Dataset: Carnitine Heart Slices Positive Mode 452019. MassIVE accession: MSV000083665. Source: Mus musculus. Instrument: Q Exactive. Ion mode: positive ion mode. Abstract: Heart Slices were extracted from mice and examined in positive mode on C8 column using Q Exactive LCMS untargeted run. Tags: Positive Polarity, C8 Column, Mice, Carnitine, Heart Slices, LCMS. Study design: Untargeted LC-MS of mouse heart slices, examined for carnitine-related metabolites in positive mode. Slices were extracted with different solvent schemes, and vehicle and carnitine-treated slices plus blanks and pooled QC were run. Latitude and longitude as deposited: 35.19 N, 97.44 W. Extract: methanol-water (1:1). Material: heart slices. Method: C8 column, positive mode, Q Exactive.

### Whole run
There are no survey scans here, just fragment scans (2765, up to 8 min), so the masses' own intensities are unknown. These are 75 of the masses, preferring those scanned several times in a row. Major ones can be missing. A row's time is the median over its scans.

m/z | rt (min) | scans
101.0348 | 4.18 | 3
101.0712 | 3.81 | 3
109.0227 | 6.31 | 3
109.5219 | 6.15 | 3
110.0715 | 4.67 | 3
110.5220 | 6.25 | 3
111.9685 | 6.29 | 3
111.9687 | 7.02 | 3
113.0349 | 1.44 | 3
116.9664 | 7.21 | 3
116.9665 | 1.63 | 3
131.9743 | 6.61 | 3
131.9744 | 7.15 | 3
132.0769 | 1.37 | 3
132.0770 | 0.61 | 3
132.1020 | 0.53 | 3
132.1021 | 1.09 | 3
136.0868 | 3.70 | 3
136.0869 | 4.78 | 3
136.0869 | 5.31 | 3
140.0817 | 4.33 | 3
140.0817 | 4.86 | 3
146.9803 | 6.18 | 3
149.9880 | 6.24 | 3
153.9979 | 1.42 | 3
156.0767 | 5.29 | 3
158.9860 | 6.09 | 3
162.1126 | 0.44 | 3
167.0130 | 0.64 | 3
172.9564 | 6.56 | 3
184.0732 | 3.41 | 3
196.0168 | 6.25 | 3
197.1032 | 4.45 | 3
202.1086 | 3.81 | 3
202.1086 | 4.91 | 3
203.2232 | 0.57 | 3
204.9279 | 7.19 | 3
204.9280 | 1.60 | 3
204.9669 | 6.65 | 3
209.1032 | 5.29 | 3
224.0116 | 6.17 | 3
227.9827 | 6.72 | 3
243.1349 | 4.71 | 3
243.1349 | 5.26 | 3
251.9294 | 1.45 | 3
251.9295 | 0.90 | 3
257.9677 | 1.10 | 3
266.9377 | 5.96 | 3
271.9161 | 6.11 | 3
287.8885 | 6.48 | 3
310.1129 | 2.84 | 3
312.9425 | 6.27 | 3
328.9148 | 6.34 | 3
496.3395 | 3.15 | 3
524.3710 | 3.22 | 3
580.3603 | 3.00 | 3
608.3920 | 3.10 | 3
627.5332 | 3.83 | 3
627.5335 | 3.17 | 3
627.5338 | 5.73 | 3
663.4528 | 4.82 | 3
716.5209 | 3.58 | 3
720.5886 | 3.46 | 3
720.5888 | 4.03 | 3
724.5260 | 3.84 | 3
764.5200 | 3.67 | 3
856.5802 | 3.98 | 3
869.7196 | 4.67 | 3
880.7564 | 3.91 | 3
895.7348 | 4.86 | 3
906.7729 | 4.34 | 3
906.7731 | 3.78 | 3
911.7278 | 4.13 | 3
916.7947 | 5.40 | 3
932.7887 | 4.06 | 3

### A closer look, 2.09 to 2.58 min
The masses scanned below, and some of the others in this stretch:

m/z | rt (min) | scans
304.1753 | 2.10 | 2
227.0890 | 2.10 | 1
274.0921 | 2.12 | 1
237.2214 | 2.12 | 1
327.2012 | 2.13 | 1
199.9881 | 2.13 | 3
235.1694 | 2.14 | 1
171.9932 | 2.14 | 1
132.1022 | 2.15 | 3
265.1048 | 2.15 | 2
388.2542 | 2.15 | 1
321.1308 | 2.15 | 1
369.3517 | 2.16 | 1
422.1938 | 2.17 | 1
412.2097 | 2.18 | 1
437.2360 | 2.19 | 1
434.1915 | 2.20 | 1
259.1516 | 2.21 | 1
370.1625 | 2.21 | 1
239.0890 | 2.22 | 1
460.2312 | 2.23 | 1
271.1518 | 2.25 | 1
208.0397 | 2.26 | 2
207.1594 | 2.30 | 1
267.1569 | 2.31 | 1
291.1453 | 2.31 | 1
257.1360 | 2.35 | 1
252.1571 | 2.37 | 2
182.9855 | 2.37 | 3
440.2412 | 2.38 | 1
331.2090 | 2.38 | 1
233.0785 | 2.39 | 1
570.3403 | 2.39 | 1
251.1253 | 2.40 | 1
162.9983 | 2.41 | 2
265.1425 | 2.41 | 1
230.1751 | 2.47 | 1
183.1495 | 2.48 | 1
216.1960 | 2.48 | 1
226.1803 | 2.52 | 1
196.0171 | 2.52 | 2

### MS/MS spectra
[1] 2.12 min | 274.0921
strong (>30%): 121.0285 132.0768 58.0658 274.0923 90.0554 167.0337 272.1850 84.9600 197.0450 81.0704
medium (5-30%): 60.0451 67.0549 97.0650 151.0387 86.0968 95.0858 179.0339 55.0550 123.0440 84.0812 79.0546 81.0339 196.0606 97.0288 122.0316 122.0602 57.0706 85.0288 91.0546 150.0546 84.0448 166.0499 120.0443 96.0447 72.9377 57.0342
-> [M+H-H2O]+ of C11H17NO8; best candidate, uncertain: 5-N-Acetyl-2-deoxy-2,3-didehydro-neuraminic acid, CC(=O)NC1C(O)C=C(C(=O)O)OC1C(O)C(O)CO. Estimated probability 0.51.
Peak assignments: 55.0550 C4H7+ | 57.0342 C3H5O+ | 57.0706 C4H9+ | 58.0658 C3H8N+ | 60.0451 C2H6NO+ | 67.0549 C5H7+ | 79.0546 C6H7+ | 81.0339 C5H5O+ | 81.0704 C6H9+ | 84.0448 C4H6NO+ | 84.0812 C5H10N+ | 85.0288 C4H5O2+ | 86.0968 C5H12N+ | 90.0554 C3H8NO2+ | 91.0546 C7H7+ | 95.0858 C7H11+ | 96.0447 C5H6NO+ | 97.0288 C5H5O2+ | 97.0650 C6H9O+ | 120.0443 C7H6NO+ | 121.0285 C7H5O2+ | 122.0602 C7H8NO+ | 123.0440 C7H7O2+ | 150.0546 C8H8NO2+ | 151.0387 C8H7O3+ | 166.0499 C8H8NO3+ | 167.0337 C8H7O4+ | 179.0339 C9H7O4+ | 196.0606 C9H10NO4+ (C2H6O3 lost) | 197.0450 C9H9O5+ (C2H7NO2 lost) | 274.0923 C11H16NO7+ precursor
Ranked candidates for C11H17NO8 [M+H-H2O]+: 5-N-Acetyl-2-deoxy-2,3-didehydro-neuraminic acid, CC(=O)NC1C(O)C=C(C(=O)O)OC1C(O)C(O)CO (0.51) | N-acetyl-2,7-anhydro-alpha-neuraminic acid, CC(=O)NC1C(O)CC2(C(=O)O)OC(C(O)CO)C1O2 (0.04) | CC(=O)NC1C2CC(O)(OC1C(O)C(O)CO)C(=O)O2 (0.04) | none of these (0.41)

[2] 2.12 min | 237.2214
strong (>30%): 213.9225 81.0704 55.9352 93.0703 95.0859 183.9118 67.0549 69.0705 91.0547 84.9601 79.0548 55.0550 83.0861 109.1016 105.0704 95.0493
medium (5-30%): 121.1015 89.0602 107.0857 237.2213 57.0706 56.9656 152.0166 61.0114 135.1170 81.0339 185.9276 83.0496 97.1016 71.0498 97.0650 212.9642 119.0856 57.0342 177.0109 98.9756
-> C16H29O+; most likely C16H28O as [M+H]+. No structure assigned. Estimated probability 0.73.
Peak assignments: 55.0550 C4H7+ | 57.0342 C3H5O+ | 57.0706 C4H9+ | 67.0549 C5H7+ | 69.0705 C5H9+ | 71.0498 C4H7O+ | 79.0548 C6H7+ | 81.0339 C5H5O+ | 81.0704 C6H9+ | 83.0496 C5H7O+ | 83.0861 C6H11+ | 91.0547 C7H7+ | 93.0703 C7H9+ | 95.0493 C6H7O+ | 95.0859 C7H11+ | 97.0650 C6H9O+ | 97.1016 C7H13+ | 105.0704 C8H9+ | 107.0857 C8H11+ | 109.1016 C8H13+ | 119.0856 C9H11+ | 121.1015 C9H13+ | 135.1170 C10H15+ | 237.2213 C16H29O+ precursor

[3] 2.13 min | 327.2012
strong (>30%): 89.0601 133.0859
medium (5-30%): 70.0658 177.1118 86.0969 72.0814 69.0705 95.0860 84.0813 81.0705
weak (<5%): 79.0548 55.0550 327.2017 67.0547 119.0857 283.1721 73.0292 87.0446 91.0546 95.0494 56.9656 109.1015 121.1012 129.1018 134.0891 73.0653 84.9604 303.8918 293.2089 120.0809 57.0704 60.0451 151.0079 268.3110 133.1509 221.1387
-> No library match. No formula scored well. By mass alone: 95.0860 C7H11+, 89.0601 C4H9O2+, 86.0969 C5H12N+, 84.0813 C5H10N+, 81.0705 C6H9+, 72.0814 C4H10N+, 70.0658 C4H8N+, 69.0705 C5H9+. Often a marker: 89.0601 (polyethylene glycol unit), 70.0658 (proline immonium); isomers are possible.

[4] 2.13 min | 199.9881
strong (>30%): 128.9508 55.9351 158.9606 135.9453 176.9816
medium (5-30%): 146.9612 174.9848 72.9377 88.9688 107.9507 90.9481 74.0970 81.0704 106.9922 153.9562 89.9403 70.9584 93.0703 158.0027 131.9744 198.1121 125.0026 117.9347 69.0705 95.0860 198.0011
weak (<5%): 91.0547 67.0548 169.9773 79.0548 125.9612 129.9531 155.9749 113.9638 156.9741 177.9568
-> Likely inorganic or metal-containing ion. Estimated probability 0.80.

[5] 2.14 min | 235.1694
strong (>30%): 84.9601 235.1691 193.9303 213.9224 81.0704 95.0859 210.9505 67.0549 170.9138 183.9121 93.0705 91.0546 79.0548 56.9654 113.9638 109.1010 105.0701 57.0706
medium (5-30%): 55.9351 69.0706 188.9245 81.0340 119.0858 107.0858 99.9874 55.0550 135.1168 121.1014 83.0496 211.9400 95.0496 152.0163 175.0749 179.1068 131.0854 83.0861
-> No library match. No formula scored well. Losses from the precursor: C4H8 to 179.1068. By mass alone: 135.1168 C10H15+, 131.0854 C10H11+, 121.1014 C9H13+, 119.0858 C9H11+, 109.1010 C8H13+, 107.0858 C8H11+, 105.0701 C8H9+, 95.0859 C7H11+, 95.0496 C6H7O+, 93.0705 C7H9+, 91.0546 C7H7+, 83.0861 C6H11+, 83.0496 C5H7O+, 81.0704 C6H9+, 81.0340 C5H5O+, 79.0548 C6H7+, 69.0706 C5H9+, 67.0549 C5H7+, 57.0706 C4H9+, 55.0550 C4H7+. Often a marker: 91.0546 (benzyl or tropylium); isomers are possible.

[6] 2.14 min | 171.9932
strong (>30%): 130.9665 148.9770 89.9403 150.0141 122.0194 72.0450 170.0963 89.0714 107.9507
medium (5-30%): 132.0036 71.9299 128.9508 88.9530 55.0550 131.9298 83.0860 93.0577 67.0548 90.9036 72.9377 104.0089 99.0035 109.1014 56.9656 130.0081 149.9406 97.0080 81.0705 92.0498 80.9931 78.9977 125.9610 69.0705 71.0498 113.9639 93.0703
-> Likely inorganic or metal-containing ion. A better scan would help confirm this. Estimated probability 0.78.

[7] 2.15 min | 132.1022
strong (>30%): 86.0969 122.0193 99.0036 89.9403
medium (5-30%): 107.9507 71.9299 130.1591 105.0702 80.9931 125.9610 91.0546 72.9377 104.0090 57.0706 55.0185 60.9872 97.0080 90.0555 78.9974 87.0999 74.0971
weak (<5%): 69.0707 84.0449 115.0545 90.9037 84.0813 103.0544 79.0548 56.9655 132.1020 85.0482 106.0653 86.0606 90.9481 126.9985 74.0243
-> C6H14NO2+; most likely C6H13NO2 as [M+H]+. No structure assigned. Much of the strong signal is not assigned to this ion.

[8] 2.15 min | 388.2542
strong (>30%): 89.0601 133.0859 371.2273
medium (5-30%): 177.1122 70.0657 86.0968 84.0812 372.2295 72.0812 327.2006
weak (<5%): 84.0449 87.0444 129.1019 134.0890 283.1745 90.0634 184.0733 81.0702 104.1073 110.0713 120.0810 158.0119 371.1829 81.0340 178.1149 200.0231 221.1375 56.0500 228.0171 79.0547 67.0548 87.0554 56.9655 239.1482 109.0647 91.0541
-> Likely Octaethylene glycol, OCCOCCOCCOCCOCCOCCOCCOCCO (C16H34O9, [M+NH4]+). Estimated probability 0.88. Likely class: Organooxygen compounds.
Peak assignments: 87.0444 C4H7O2+ | 89.0601 C4H9O2+ (*CCOCCO) | 133.0859 C6H13O3+ (*CCOCCOCCO) | 177.1122 C8H17O4+ (*CCOCCOCCOCCO) | 371.2273 C16H35O9+ (NH3 lost)
Ranked candidates for C16H34O9 [M+NH4]+: Octaethylene glycol, OCCOCCOCCOCCOCCOCCOCCOCCO (0.88) | none of these (0.12)

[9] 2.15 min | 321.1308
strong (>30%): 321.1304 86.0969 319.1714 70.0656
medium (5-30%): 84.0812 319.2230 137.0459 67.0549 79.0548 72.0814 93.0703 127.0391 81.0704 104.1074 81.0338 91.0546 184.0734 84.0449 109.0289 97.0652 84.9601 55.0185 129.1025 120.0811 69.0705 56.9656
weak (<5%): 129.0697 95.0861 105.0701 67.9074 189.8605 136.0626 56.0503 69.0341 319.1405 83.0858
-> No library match. No formula scored well. By mass alone: 129.1025 C6H13N2O+, 129.0697 C10H9+, 120.0811 C8H10N+, 109.0289 C6H5O2+, 105.0701 C8H9+, 104.1074 C5H14NO+, 97.0652 C6H9O+, 95.0861 C7H11+, 93.0703 C7H9+, 91.0546 C7H7+, 86.0969 C5H12N+, 84.0812 C5H10N+, 84.0449 C4H6NO+, 83.0858 C6H11+, 81.0704 C6H9+, 81.0338 C5H5O+, 79.0548 C6H7+, 72.0814 C4H10N+, 70.0656 C4H8N+, 69.0705 C5H9+, 69.0341 C4H5O+, 67.0549 C5H7+, 56.0503 C3H6N+, 55.0185 C3H3O+. Often a marker: 120.0811 (phenylalanine immonium), 104.1074 (choline), 91.0546 (benzyl or tropylium); isomers are possible.

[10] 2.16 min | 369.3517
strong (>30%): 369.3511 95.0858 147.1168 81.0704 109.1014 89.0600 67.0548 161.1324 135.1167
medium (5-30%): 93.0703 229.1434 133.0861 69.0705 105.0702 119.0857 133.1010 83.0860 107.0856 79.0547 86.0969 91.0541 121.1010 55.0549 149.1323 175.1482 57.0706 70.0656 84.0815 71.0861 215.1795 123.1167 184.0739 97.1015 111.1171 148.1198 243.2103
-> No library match. No formula scored well. By mass alone: 161.1324 C12H17+, 149.1323 C11H17+, 147.1168 C11H15+, 135.1167 C10H15+, 133.1010 C10H13+, 123.1167 C9H15+, 121.1010 C9H13+, 119.0857 C9H11+, 111.1171 C8H15+, 109.1014 C8H13+, 107.0856 C8H11+, 105.0702 C8H9+, 97.1015 C7H13+, 95.0858 C7H11+, 93.0703 C7H9+, 91.0541 C7H7+, 89.0600 C4H9O2+, 86.0969 C5H12N+, 84.0815 C5H10N+, 83.0860 C6H11+, 81.0704 C6H9+, 79.0547 C6H7+, 71.0861 C5H11+, 70.0656 C4H8N+, 69.0705 C5H9+, 67.0548 C5H7+, 57.0706 C4H9+, 55.0549 C4H7+. Often a marker: 91.0541 (benzyl or tropylium), 89.0600 (polyethylene glycol unit), 84.0815 (lysine or pipecolate immonium); isomers are possible.

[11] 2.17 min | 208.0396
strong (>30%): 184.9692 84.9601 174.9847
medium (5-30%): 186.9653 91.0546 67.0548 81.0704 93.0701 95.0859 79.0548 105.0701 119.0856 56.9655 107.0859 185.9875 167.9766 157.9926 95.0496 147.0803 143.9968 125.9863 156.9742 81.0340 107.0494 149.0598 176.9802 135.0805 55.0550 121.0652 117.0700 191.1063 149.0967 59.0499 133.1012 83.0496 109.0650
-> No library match. No formula scored well. By mass alone: 67.0548 C5H7+, 59.0499 C3H7O+, 55.0550 C4H7+.

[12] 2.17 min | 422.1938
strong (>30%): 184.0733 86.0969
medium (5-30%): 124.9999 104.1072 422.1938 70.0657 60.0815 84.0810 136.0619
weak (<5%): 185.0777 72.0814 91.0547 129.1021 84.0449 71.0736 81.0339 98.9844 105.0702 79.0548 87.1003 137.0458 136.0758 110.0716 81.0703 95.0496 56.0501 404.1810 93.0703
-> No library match. No formula scored well. By mass alone: 104.1072 C5H14NO+, 86.0969 C5H12N+, 84.0810 C5H10N+, 70.0657 C4H8N+, 60.0815 C3H10N+. Often a marker: 104.1072 (choline); isomers are possible.

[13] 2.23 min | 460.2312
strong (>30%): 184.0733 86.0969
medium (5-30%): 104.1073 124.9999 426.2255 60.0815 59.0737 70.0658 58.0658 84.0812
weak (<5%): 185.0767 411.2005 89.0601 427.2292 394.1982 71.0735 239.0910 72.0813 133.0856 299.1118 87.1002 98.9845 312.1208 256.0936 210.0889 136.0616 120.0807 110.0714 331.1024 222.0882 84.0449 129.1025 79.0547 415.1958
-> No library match. No formula scored well. By mass alone: 104.1073 C5H14NO+, 86.0969 C5H12N+, 84.0812 C5H10N+, 70.0658 C4H8N+, 60.0815 C3H10N+, 58.0658 C3H8N+. Often a marker: 104.1073 (choline); isomers are possible.

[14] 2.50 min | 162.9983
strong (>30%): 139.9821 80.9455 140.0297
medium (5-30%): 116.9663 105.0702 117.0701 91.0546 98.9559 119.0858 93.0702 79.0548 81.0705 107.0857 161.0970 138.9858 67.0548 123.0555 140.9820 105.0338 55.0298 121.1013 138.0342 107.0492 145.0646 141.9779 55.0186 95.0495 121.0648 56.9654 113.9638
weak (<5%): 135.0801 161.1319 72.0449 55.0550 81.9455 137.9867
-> Likely inorganic or metal-containing ion. A better scan would help confirm this. Estimated probability 0.78.

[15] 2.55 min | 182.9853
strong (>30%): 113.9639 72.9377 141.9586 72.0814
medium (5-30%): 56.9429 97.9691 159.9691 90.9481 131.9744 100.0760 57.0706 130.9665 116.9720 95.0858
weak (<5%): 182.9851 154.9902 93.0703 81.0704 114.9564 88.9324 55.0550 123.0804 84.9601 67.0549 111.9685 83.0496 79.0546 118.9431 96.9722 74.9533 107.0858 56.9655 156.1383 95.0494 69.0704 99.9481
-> Likely inorganic or metal-containing ion. Estimated probability 0.80.

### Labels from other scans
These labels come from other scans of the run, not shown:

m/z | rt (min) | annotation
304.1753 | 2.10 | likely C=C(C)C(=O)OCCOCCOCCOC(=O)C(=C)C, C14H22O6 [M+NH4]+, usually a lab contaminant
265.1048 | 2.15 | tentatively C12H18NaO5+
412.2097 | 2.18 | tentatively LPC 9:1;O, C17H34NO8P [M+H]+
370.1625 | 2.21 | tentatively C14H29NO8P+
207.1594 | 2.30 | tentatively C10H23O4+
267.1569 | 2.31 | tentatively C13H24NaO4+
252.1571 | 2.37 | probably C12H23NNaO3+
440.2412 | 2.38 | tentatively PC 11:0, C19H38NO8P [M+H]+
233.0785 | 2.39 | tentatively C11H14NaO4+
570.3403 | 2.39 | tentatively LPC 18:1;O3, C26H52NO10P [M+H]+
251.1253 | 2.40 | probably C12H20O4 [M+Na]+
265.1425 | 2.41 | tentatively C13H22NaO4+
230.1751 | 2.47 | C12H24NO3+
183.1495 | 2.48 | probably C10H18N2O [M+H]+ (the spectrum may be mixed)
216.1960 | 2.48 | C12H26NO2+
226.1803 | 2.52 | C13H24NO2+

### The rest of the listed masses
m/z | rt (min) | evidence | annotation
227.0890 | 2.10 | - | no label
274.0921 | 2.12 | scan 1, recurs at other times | tentatively 5-N-Acetyl-2-deoxy-2,3-didehydro-neuraminic acid, C11H17NO8 [M+H-H2O]+ (perhaps background, or a peak's tail)
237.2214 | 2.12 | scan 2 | probably C16H28O [M+H]+
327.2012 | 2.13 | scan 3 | no label
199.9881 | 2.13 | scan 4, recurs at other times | probably an inorganic or metal-containing ion (perhaps background, or a peak's tail)
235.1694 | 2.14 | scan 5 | no label
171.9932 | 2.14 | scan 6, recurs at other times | probably an inorganic or metal-containing ion (perhaps background, or a peak's tail)
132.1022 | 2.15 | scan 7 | probably C6H13NO2 [M+H]+ (the spectrum may be mixed)
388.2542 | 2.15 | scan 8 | likely Octaethylene glycol, C16H34O9 [M+NH4]+, usually a lab contaminant
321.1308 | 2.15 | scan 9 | no label
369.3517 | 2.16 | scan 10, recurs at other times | no label (perhaps background, or a peak's tail)
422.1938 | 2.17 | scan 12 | no label
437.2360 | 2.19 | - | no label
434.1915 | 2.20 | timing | probably [M+Na]+ of the molecule that gives 412.2097 (tentatively LPC 9:1;O)
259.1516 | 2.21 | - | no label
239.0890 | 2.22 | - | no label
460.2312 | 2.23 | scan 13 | no label
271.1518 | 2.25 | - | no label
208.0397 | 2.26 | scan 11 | no label
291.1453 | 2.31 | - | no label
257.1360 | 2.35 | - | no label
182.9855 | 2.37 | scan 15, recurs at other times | probably an inorganic or metal-containing ion (perhaps background, or a peak's tail)
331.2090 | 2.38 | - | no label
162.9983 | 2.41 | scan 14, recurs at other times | probably an inorganic or metal-containing ion (perhaps background, or a peak's tail)
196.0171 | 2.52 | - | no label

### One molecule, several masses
- At 2.18 min, 2 masses probably come from one molecule, tentatively LPC 9:1;O (C17H34NO8P): 412.2097 [M+H]+ and 434.1915 [M+Na]+.